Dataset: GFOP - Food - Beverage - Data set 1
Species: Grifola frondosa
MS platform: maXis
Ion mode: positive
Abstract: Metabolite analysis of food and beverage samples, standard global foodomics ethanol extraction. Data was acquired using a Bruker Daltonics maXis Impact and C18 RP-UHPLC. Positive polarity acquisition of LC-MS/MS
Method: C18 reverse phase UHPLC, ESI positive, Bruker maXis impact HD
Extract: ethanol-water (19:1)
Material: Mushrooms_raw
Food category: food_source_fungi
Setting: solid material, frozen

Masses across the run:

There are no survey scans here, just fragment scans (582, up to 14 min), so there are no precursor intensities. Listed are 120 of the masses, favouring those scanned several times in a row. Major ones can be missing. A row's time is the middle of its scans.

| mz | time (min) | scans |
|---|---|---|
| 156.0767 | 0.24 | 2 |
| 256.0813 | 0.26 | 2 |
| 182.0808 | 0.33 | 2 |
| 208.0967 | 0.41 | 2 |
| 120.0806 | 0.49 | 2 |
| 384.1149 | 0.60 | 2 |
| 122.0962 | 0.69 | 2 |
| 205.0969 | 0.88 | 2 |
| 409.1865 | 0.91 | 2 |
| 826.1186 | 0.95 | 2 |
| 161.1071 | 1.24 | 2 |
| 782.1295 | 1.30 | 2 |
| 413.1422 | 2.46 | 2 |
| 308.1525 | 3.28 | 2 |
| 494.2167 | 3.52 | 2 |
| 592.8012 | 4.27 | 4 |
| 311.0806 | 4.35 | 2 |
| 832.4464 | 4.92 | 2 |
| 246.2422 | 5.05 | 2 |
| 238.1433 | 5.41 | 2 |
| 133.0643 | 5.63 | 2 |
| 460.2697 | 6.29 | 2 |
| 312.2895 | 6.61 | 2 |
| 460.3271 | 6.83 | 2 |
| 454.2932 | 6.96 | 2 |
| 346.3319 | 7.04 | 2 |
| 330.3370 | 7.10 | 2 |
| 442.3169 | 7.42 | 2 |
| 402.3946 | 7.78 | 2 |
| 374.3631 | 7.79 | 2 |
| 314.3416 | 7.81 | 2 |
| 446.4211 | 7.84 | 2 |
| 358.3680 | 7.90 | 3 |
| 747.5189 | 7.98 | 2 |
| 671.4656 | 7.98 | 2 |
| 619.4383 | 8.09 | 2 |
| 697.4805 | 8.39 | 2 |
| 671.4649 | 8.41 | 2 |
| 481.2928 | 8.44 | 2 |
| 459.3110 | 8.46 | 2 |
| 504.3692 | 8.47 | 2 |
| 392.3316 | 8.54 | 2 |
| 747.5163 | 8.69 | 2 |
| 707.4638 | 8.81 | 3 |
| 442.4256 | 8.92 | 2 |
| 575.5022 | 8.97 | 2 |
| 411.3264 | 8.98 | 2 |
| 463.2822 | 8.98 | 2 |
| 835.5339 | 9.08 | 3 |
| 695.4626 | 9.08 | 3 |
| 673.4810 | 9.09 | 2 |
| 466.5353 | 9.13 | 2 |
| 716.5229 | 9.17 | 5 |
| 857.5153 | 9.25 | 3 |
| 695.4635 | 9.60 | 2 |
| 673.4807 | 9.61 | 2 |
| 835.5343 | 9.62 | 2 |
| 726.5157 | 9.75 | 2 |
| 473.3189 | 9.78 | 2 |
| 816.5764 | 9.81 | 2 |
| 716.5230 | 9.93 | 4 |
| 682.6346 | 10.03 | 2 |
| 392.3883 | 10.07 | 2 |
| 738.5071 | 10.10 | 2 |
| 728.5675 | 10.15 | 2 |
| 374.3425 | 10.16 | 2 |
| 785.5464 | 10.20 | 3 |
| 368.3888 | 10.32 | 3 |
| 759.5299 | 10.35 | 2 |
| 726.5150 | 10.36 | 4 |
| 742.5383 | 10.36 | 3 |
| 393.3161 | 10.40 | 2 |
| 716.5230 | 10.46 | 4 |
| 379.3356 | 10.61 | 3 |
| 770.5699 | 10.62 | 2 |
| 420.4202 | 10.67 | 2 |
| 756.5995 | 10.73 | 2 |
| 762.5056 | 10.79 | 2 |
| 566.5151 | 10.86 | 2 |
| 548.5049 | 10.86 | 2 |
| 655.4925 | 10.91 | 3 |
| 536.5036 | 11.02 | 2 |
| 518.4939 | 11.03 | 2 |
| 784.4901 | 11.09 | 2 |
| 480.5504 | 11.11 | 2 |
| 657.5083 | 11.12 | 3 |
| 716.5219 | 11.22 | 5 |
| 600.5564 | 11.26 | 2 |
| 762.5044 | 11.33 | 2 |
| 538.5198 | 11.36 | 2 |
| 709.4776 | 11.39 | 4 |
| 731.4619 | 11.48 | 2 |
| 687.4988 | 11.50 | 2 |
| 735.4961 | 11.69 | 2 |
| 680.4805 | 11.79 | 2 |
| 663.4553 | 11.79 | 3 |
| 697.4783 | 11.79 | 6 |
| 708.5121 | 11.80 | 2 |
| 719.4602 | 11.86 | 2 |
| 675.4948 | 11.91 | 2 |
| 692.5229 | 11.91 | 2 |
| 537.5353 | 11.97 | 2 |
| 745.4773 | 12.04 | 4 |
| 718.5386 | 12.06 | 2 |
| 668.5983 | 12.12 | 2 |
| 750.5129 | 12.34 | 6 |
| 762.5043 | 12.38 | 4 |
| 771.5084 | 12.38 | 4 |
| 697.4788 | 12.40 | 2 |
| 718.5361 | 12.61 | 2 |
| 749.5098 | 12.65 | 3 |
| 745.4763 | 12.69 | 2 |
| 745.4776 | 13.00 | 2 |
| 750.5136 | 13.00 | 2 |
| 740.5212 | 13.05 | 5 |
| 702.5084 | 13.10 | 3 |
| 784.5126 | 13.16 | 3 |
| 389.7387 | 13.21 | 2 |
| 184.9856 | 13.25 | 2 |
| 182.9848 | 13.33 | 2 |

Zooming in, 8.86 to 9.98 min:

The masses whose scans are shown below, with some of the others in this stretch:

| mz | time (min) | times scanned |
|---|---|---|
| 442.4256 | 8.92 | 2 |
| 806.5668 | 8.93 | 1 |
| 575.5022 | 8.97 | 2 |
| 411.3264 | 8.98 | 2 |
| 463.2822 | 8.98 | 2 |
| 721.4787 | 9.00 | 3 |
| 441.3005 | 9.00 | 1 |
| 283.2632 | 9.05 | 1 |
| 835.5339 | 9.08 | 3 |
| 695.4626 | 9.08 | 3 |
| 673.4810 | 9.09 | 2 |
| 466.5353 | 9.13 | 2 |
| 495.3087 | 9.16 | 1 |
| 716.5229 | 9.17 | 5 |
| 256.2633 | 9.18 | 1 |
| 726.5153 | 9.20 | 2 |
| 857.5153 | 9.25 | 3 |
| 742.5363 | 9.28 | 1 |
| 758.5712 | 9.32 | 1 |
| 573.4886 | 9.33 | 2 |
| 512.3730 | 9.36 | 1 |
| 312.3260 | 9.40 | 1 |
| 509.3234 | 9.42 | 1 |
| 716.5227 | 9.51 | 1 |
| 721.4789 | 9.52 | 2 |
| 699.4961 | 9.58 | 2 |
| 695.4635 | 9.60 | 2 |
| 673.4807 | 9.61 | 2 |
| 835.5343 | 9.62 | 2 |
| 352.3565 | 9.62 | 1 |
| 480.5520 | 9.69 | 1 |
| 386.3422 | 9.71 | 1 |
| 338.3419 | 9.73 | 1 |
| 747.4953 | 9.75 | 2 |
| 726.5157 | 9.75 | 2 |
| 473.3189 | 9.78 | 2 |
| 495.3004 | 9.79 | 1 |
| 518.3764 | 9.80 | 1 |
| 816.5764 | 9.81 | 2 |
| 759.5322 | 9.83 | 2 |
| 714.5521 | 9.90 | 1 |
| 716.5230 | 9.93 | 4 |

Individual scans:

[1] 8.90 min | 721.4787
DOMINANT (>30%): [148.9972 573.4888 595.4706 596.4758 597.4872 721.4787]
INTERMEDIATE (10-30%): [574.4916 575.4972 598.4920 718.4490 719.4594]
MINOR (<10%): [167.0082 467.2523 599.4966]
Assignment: C39H71NaO8P+; most likely C39H71O8P as [M+Na]+. No structure assigned. Class: Glycerophospholipids.
Peak formulas, by exact mass:
721.4787 = precursor
597.4872 = C37H66NaO4+
467.2523 = C23H41NaO6P+
167.0082 = C2H9NaO5P+
148.9972 = C2H7NaO4P+

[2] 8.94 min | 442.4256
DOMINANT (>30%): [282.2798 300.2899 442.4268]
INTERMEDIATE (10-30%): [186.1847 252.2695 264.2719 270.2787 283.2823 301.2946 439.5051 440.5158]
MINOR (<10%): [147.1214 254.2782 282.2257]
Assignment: Formula candidates: C27H56NO3+ 0.92. Top candidate: [M+H]+ of C27H55NO3. Under C27H56NO3+: fragment formulas: 300.2899 C18H38NO2+, 282.2798 C18H36NO+, 270.2787 C17H36NO+, 252.2695 C17H34N+, 186.1847 C11H24NO+. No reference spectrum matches.

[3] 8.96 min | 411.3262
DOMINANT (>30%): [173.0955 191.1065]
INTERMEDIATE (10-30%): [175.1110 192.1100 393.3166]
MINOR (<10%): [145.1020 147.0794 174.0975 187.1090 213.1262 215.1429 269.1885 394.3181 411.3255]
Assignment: Ion formula C28H43O2+; adduct and structure open. Class: Steroids and steroid derivatives.
Peak formulas, by exact mass:
411.3255 = precursor
393.3166 = C28H41O+ (loss of H2O)
269.1885 = C19H25O+
215.1429 = C15H19O+
213.1262 = C15H17O+
191.1065 = C12H15O2+
175.1110 = C12H15O+
173.0955 = C12H13O+
147.0794 = C10H11O+
145.1020 = C11H13+

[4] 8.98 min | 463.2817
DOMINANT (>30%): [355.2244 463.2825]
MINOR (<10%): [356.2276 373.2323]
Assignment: C28H40NaO4+; most likely C28H40O4 as [M+Na]+. No structure assigned.
Candidates for C28H40O4 [M+Na]+, with the chance of each:
Jiangxienone, CC(C)C(C)C=CC(C)C1CCC2C(=CC(=O)OC3(C)CCC=CC3=O)C(=O)CCC21C 48%
none of these 52%

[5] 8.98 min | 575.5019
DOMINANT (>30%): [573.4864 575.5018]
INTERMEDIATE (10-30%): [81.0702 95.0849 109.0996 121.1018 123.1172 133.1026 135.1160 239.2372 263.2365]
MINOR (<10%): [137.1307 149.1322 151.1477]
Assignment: Best ion formula, uncertain: C37H67O4+.
Peak formulas, by exact mass:
575.5018 = precursor
263.2365 = C18H31O+
239.2372 = C16H31O+
151.1477 = C11H19+
149.1322 = C11H17+
135.1160 = C10H15+
123.1172 = C9H15+
121.1018 = C9H13+
95.0849 = C7H11+
81.0702 = C6H9+

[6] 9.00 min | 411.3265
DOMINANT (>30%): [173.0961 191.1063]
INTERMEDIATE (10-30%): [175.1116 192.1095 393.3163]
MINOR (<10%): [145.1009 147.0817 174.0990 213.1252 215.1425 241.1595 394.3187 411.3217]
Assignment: Ion formula C28H43O2+; adduct and structure open. Class: Steroids and steroid derivatives.
Peak formulas, by exact mass:
411.3217 = precursor
393.3163 = C28H41O+ (loss of H2O)
215.1425 = C15H19O+
191.1063 = C12H15O2+
175.1116 = C12H15O+
173.0961 = C12H13O+
145.1009 = C11H13+

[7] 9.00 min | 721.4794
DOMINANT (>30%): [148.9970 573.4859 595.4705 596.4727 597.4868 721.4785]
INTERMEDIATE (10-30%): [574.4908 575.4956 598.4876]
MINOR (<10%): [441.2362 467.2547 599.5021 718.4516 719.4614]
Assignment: C39H71NaO8P+; most likely C39H71O8P as [M+Na]+. No structure assigned.
Peak formulas, by exact mass:
721.4785 = precursor
599.5021 = C37H68NaO4+
597.4868 = C37H66NaO4+
441.2362 = C21H39NaO6P+
148.9970 = C2H7NaO4P+

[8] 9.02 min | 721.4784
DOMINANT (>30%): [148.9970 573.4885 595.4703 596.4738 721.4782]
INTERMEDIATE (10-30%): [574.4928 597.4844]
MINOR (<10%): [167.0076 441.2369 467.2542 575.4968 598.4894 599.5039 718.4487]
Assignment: C39H71NaO8P+; most likely C39H71O8P as [M+Na]+. No structure assigned. Class: Glycerophospholipids.
Peak formulas, by exact mass:
721.4782 = precursor
599.5039 = C37H68NaO4+
597.4844 = C37H66NaO4+
441.2369 = C21H39NaO6P+
167.0076 = C2H9NaO5P+
148.9970 = C2H7NaO4P+

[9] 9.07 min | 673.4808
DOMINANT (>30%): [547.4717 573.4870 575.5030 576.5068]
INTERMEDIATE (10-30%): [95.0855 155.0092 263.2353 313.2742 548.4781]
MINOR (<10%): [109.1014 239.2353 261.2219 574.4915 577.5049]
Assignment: C37H70O8P+; most likely C37H69O8P as [M+H]+. No structure assigned. Class: Glycerophospholipids.
Peak formulas, by exact mass:
575.5030 = C37H67O4+ (loss of H3PO4)
573.4870 = C37H65O4+
547.4717 = C35H63O4+
313.2742 = C19H37O3+
263.2353 = C18H31O+
261.2219 = C18H29O+
239.2353 = C16H31O+
109.1014 = C8H13+
95.0855 = C7H11+

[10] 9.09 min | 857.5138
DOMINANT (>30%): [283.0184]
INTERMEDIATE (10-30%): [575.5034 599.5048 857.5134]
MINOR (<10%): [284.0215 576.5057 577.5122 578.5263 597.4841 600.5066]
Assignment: C43H79NaO13P+; most likely C43H79O13P as [M+Na]+. No structure assigned. Class: Glycerophospholipids.
Peak formulas, by exact mass:
857.5134 = precursor
599.5048 = C39H67O4+
283.0184 = C6H13NaO9P+

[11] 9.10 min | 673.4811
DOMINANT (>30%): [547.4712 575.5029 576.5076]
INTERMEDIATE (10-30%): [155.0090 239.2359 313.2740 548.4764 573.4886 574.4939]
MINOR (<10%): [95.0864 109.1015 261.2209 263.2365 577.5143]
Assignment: C37H70O8P+; most likely C37H69O8P as [M+H]+. No structure assigned. Class: Glycerophospholipids.
Peak formulas, by exact mass:
575.5029 = C37H67O4+ (loss of H3PO4)
573.4886 = C37H65O4+
547.4712 = C35H63O4+
313.2740 = C19H37O3+
263.2365 = C18H31O+
261.2209 = C18H29O+
239.2359 = C16H31O+
109.1015 = C8H13+
95.0864 = C7H11+

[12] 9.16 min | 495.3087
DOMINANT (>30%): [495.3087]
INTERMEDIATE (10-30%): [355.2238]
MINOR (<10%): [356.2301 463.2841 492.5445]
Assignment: C29H44NaO5+; most likely C29H44O5 as [M+Na]+. No structure assigned.
Peak formulas, by exact mass:
495.3087 = precursor
463.2841 = C28H40NaO4+ (loss of CH4O)
355.2238 = C21H32NaO3+

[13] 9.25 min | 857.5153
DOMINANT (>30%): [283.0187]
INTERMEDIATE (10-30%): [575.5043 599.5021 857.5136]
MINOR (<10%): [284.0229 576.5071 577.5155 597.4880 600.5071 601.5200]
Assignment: C43H79NaO13P+; most likely C43H79O13P as [M+Na]+. No structure assigned.
Peak formulas, by exact mass:
857.5136 = precursor
283.0187 = C6H13NaO9P+

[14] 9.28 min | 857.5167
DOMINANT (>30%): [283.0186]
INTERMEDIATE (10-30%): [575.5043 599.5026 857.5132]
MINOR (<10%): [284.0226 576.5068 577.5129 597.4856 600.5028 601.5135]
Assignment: [M+Na]+ of PI 34:2, C43H79O13P.
Peak formulas, by exact mass:
283.0186 = C6H13NaO9P+

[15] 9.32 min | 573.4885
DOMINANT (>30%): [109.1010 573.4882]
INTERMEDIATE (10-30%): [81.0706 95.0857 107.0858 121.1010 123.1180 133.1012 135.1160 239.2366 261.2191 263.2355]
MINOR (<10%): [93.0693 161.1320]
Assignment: Best ion formula, uncertain: C37H65O4+.
Peak formulas, by exact mass:
573.4882 = precursor
263.2355 = C18H31O+
239.2366 = C16H31O+
161.1320 = C12H17+
135.1160 = C10H15+
133.1012 = C10H13+
121.1010 = C9H13+
109.1010 = C8H13+
107.0858 = C8H11+
95.0857 = C7H11+
93.0693 = C7H9+
81.0706 = C6H9+

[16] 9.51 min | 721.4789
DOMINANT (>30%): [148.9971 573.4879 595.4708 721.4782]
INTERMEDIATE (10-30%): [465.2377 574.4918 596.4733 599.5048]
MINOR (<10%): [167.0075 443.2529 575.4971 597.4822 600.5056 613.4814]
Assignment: C39H71NaO8P+; most likely C39H71O8P as [M+Na]+. No structure assigned. Class: Glycerophospholipids.
Peak formulas, by exact mass:
721.4782 = precursor
597.4822 = C37H66NaO4+
465.2377 = C23H39NaO6P+
167.0075 = C2H9NaO5P+
148.9971 = C2H7NaO4P+

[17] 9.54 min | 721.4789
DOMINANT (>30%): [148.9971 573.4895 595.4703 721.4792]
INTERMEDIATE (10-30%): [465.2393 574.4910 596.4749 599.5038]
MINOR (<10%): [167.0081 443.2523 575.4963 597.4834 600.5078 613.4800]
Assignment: C39H71NaO8P+; most likely C39H71O8P as [M+Na]+. No structure assigned. Class: Glycerophospholipids.
Peak formulas, by exact mass:
721.4792 = precursor
599.5038 = C37H68NaO4+
597.4834 = C37H66NaO4+
573.4895 = C37H65O4+
465.2393 = C23H39NaO6P+
443.2523 = C21H41NaO6P+
167.0081 = C2H9NaO5P+
148.9971 = C2H7NaO4P+

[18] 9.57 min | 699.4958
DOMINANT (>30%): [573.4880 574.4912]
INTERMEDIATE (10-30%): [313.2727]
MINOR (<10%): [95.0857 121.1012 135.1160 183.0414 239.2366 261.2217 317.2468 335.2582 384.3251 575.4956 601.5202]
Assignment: [M+H]+ of C39H71O8P; a weak lead is CCC=CCC=CCC=CCCCCCCCC(=O)OC(COC(=O)CCCCCCCCCCCCCCC)COP(=O)(O)OCC or something close to it. Class: Glycerophospholipids.
Peak formulas, by exact mass:
601.5202 = C39H69O4+ (loss of H3PO4)
573.4880 = C37H65O4+
335.2582 = C21H35O3+
313.2727 = C19H37O3+
261.2217 = C18H29O+
239.2366 = C16H31O+
183.0414 = C5H12O5P+
135.1160 = C10H15+

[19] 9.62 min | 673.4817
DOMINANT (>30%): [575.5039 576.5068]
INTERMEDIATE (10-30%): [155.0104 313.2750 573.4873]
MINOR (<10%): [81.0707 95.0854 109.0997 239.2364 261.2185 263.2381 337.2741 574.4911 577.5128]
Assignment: C37H70O8P+; most likely C37H69O8P as [M+H]+. No structure assigned. Class: Glycerophospholipids.
Peak formulas, by exact mass:
575.5039 = C37H67O4+ (loss of H3PO4)
573.4873 = C37H65O4+
337.2741 = C21H37O3+
313.2750 = C19H37O3+
263.2381 = C18H31O+
239.2364 = C16H31O+
155.0104 = C3H8O5P+
95.0854 = C7H11+
81.0707 = C6H9+

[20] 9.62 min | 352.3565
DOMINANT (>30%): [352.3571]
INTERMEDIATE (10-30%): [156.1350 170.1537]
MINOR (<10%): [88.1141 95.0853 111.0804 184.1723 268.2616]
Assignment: [M+H]+ of C23H45NO; a weak lead is amylamine-C18:1, CCCCCCCCC=CCCCCCCCC(=O)NCCCCC or something close to it.

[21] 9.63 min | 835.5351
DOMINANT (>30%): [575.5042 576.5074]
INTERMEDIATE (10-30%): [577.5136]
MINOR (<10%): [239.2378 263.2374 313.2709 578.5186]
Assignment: A weak lead: PI 34:2, C43H79O13P, [M+H]+.
Peak formulas, by exact mass:
575.5042 = C37H67O4+
239.2378 = C16H31O+

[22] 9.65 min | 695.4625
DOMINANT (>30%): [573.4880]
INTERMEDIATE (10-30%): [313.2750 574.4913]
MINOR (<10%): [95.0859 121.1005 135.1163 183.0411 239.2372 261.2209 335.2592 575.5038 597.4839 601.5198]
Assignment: Elutes with scan 19, and the two masses fit one molecule, C37H69O8P, as [M+H]+ there and [M+Na]+ here. The ion is then C37H69NaO8P+.
Peak formulas, by exact mass:
597.4839 = C37H66NaO4+ (loss of H3PO4)
575.5038 = C35H68NaO4+
573.4880 = C35H66NaO4+
335.2592 = C21H35O3+
313.2750 = C19H37O3+
261.2209 = C18H29O+
239.2372 = C16H31O+
135.1163 = C10H15+

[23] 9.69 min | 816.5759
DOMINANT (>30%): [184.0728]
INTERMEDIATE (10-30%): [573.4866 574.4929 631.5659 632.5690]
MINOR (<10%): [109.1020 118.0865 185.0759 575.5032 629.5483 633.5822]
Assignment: C44H83NO10P+; most likely C44H82NO10P as [M+H]+. No structure assigned. Class: Glycerophospholipids.
Peak formulas, by exact mass:
633.5822 = C41H77O4+
631.5659 = C41H75O4+
573.4866 = C37H65O4+
184.0728 = C5H15NO4P+
118.0865 = C5H12NO2+

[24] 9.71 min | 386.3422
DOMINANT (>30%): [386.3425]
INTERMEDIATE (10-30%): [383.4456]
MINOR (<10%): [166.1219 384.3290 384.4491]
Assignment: Best ion formula, uncertain: C26H44NO+. This scan alone may not settle the call.

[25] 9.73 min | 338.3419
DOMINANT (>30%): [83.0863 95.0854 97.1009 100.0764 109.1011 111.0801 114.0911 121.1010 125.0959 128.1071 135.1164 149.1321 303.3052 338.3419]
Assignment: C22H44NO+; most likely C22H43NO as [M+H]+. No structure assigned. Class: Fatty Acyls.
Peak formulas, by exact mass:
338.3419 = precursor
303.3052 = C22H39+ (loss of H2O + NH3)
149.1321 = C11H17+
135.1164 = C10H15+
128.1071 = C7H14NO+
125.0959 = C8H13O+
121.1010 = C9H13+
114.0911 = C6H12NO+
111.0801 = C7H11O+
109.1011 = C8H13+
100.0764 = C5H10NO+
97.1009 = C7H13+
95.0854 = C7H11+
83.0863 = C6H11+

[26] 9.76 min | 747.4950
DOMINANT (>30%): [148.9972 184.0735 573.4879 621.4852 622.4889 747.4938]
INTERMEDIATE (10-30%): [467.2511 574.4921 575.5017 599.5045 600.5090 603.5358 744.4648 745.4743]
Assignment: Formula candidates: C41H73NaO8P+ 0.18. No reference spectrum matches.

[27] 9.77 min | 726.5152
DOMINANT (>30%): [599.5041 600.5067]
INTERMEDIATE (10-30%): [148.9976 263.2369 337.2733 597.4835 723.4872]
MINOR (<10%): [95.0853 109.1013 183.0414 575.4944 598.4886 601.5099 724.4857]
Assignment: [M+H]+ of C41H73O8P; a weak lead is CCC=CCC=CCC=CCCCCCC(=O)OC(COC(=O)CCCCCCCCCC=CCCCCCCCC)COP(=O)(O)OCC or something close to it. The selected precursor is its M+1 isotope peak.

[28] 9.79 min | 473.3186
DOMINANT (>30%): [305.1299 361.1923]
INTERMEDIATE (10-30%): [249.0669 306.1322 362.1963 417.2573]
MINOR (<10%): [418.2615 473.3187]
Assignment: C29H46O3P+; most likely C29H45O3P as [M+H]+. No structure assigned. Class: Benzene and substituted derivatives.
Peak formulas, by exact mass:
473.3187 = precursor
417.2573 = C25H38O3P+ (loss of C4H8)
361.1923 = C21H30O3P+
305.1299 = C17H22O3P+
249.0669 = C13H14O3P+
Candidates for C29H45O3P [M+H]+, with the chance of each:
CC(C)(C)c1ccc(OP(C)(=O)Oc2ccc(C(C)(C)C)cc2C(C)(C)C)c(C(C)(C)C)c1 25%
bis(2,4-ditert-butylphenyl) methyl phosphite, COP(Oc1ccc(C(C)(C)C)cc1C(C)(C)C)Oc1ccc(C(C)(C)C)cc1C(C)(C)C 14%
Cc1cc(C(C)(C)C)c(OP(O)Oc2ccc(C(C)(C)C)cc2C(C)(C)C)c(C(C)(C)C)c1 11%
none of these 50%

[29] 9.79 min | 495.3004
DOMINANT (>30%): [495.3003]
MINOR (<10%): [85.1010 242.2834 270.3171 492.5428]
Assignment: Comes out with scan 28, and the two masses fit one molecule, C29H45O3P, as [M+H]+ there and [M+Na]+ here. Without that clue: Best ion formula, uncertain: C33H39N2O2+. This scan alone may not settle the call.

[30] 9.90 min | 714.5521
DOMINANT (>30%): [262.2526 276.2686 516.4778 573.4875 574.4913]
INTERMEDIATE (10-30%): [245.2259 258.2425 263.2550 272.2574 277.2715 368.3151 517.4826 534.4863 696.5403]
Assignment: A weak lead: HexCer 34:2;O3, C40H75NO9, [M+H]+. This scan alone may not settle the call.
Peak formulas, by exact mass:
696.5403 = C40H74NO8+ (loss of H2O)
573.4875 = C37H65O4+
534.4863 = C34H64NO3+
516.4778 = C34H62NO2+
368.3151 = C22H42NO3+
276.2686 = C19H34N+
272.2574 = C16H34NO2+
262.2526 = C18H32N+
258.2425 = C15H32NO2+
245.2259 = C18H29+

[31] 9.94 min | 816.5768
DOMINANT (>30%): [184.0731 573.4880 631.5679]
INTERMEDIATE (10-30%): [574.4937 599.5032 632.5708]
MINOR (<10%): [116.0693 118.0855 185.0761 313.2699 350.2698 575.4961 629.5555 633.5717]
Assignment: PS 38:2, C44H82NO10P, [M+H]+; phosphatidylserine by its class-specific fragments.
Peak formulas, by exact mass:
631.5679 = C41H75O4+
599.5032 = C39H67O4+
573.4880 = C37H65O4+
118.0855 = C5H12NO2+

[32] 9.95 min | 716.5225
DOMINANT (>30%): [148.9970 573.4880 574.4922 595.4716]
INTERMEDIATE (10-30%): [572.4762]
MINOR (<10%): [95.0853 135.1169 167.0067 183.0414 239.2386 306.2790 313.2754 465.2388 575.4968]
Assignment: Best ion formula, uncertain: C39H75NO8P+.
Peak formulas, by exact mass:
595.4716 = C32H68O7P+
573.4880 = C37H65O4+
572.4762 = C37H64O4+•
313.2754 = C19H37O3+
306.2790 = C20H36NO+
183.0414 = C5H12O5P+
135.1169 = C10H15+

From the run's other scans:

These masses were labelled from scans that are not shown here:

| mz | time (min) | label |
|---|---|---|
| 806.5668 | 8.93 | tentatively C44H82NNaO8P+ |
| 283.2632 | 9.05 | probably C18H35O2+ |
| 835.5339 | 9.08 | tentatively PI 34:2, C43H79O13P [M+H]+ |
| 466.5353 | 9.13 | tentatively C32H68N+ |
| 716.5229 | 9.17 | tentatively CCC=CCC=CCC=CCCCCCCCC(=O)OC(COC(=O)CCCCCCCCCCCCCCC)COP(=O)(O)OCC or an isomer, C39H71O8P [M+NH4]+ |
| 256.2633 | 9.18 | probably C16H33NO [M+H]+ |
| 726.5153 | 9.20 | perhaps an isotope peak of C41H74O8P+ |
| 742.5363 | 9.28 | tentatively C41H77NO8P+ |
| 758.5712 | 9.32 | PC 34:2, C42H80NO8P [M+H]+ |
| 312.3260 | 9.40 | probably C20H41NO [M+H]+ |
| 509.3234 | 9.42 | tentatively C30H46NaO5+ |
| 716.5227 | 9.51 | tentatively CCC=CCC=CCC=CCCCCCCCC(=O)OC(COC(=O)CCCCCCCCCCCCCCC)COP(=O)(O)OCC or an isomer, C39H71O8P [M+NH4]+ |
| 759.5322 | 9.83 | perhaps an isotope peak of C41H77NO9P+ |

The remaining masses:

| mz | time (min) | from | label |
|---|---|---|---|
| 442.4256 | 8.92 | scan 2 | unassigned |
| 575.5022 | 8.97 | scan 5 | tentatively C37H67O4+ |
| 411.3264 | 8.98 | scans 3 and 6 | C28H43O2+ |
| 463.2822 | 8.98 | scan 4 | probably C28H40O4 [M+Na]+ |
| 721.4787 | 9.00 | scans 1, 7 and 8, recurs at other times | probably C39H71O8P [M+Na]+ (perhaps background, or a peak's tail) |
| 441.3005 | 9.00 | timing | probably [M+H]+ of the molecule that gives 463.2822 (C28H40O4) |
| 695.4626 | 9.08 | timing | probably [M+Na]+ of the molecule that gives 673.4810 (C37H69O8P) |
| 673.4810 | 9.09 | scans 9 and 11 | probably C37H69O8P [M+H]+ |
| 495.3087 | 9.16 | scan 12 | probably C29H44O5 [M+Na]+ |
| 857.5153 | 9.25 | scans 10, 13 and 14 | PI 34:2, C43H79O13P [M+Na]+ |
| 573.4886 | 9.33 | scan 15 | tentatively C37H65O4+ |
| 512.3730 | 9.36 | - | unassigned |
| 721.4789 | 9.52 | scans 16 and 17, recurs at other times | probably C39H71O8P [M+Na]+ (perhaps background, or a peak's tail) |
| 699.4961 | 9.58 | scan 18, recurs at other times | tentatively CCC=CCC=CCC=CCCCCCCCC(=O)OC(COC(=O)CCCCCCCCCCCCCCC)COP(=O)(O)OCC or an isomer, C39H71O8P [M+H]+ (perhaps background, or a peak's tail) |
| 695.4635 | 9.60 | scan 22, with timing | probably [M+Na]+ of the molecule that gives 673.4807 (C37H69O8P) |
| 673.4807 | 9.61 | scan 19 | probably C37H69O8P [M+H]+ |
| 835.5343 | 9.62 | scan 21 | tentatively PI 34:2, C43H79O13P [M+H]+ |
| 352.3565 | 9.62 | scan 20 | tentatively amylamine-C18:1 or an isomer, C23H45NO [M+H]+, usually a lab contaminant |
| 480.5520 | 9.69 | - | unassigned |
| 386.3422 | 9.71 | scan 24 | tentatively C26H44NO+ |
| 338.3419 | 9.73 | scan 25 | probably C22H43NO [M+H]+ |
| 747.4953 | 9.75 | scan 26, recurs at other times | unassigned (perhaps background, or a peak's tail) |
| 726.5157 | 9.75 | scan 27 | perhaps an isotope peak of C41H74O8P+ |
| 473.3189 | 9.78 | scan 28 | probably C29H45O3P [M+H]+ |
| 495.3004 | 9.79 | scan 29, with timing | tentatively C33H39N2O2+, though it may just be [M+Na]+ of the molecule that gives 473.3189 (C29H45O3P) |
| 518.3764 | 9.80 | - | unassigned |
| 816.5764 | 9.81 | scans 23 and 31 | PS 38:2, C44H82NO10P [M+H]+ |
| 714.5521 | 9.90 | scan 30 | tentatively HexCer 34:2;O3, C40H75NO9 [M+H]+ |
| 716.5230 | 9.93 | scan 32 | tentatively C39H75NO8P+ |

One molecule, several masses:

- At 8.98 min, 2 masses probably come from one molecule, C28H40O4: 463.2822 [M+Na]+ and 441.3005 [M+H]+.
- At 9.09 min, 2 masses probably come from one molecule, C37H69O8P: 673.4810 [M+H]+ and 695.4626 [M+Na]+.
- At 9.61 min, 2 masses probably come from one molecule, C37H69O8P: 673.4807 [M+H]+ and 695.4635 [M+Na]+.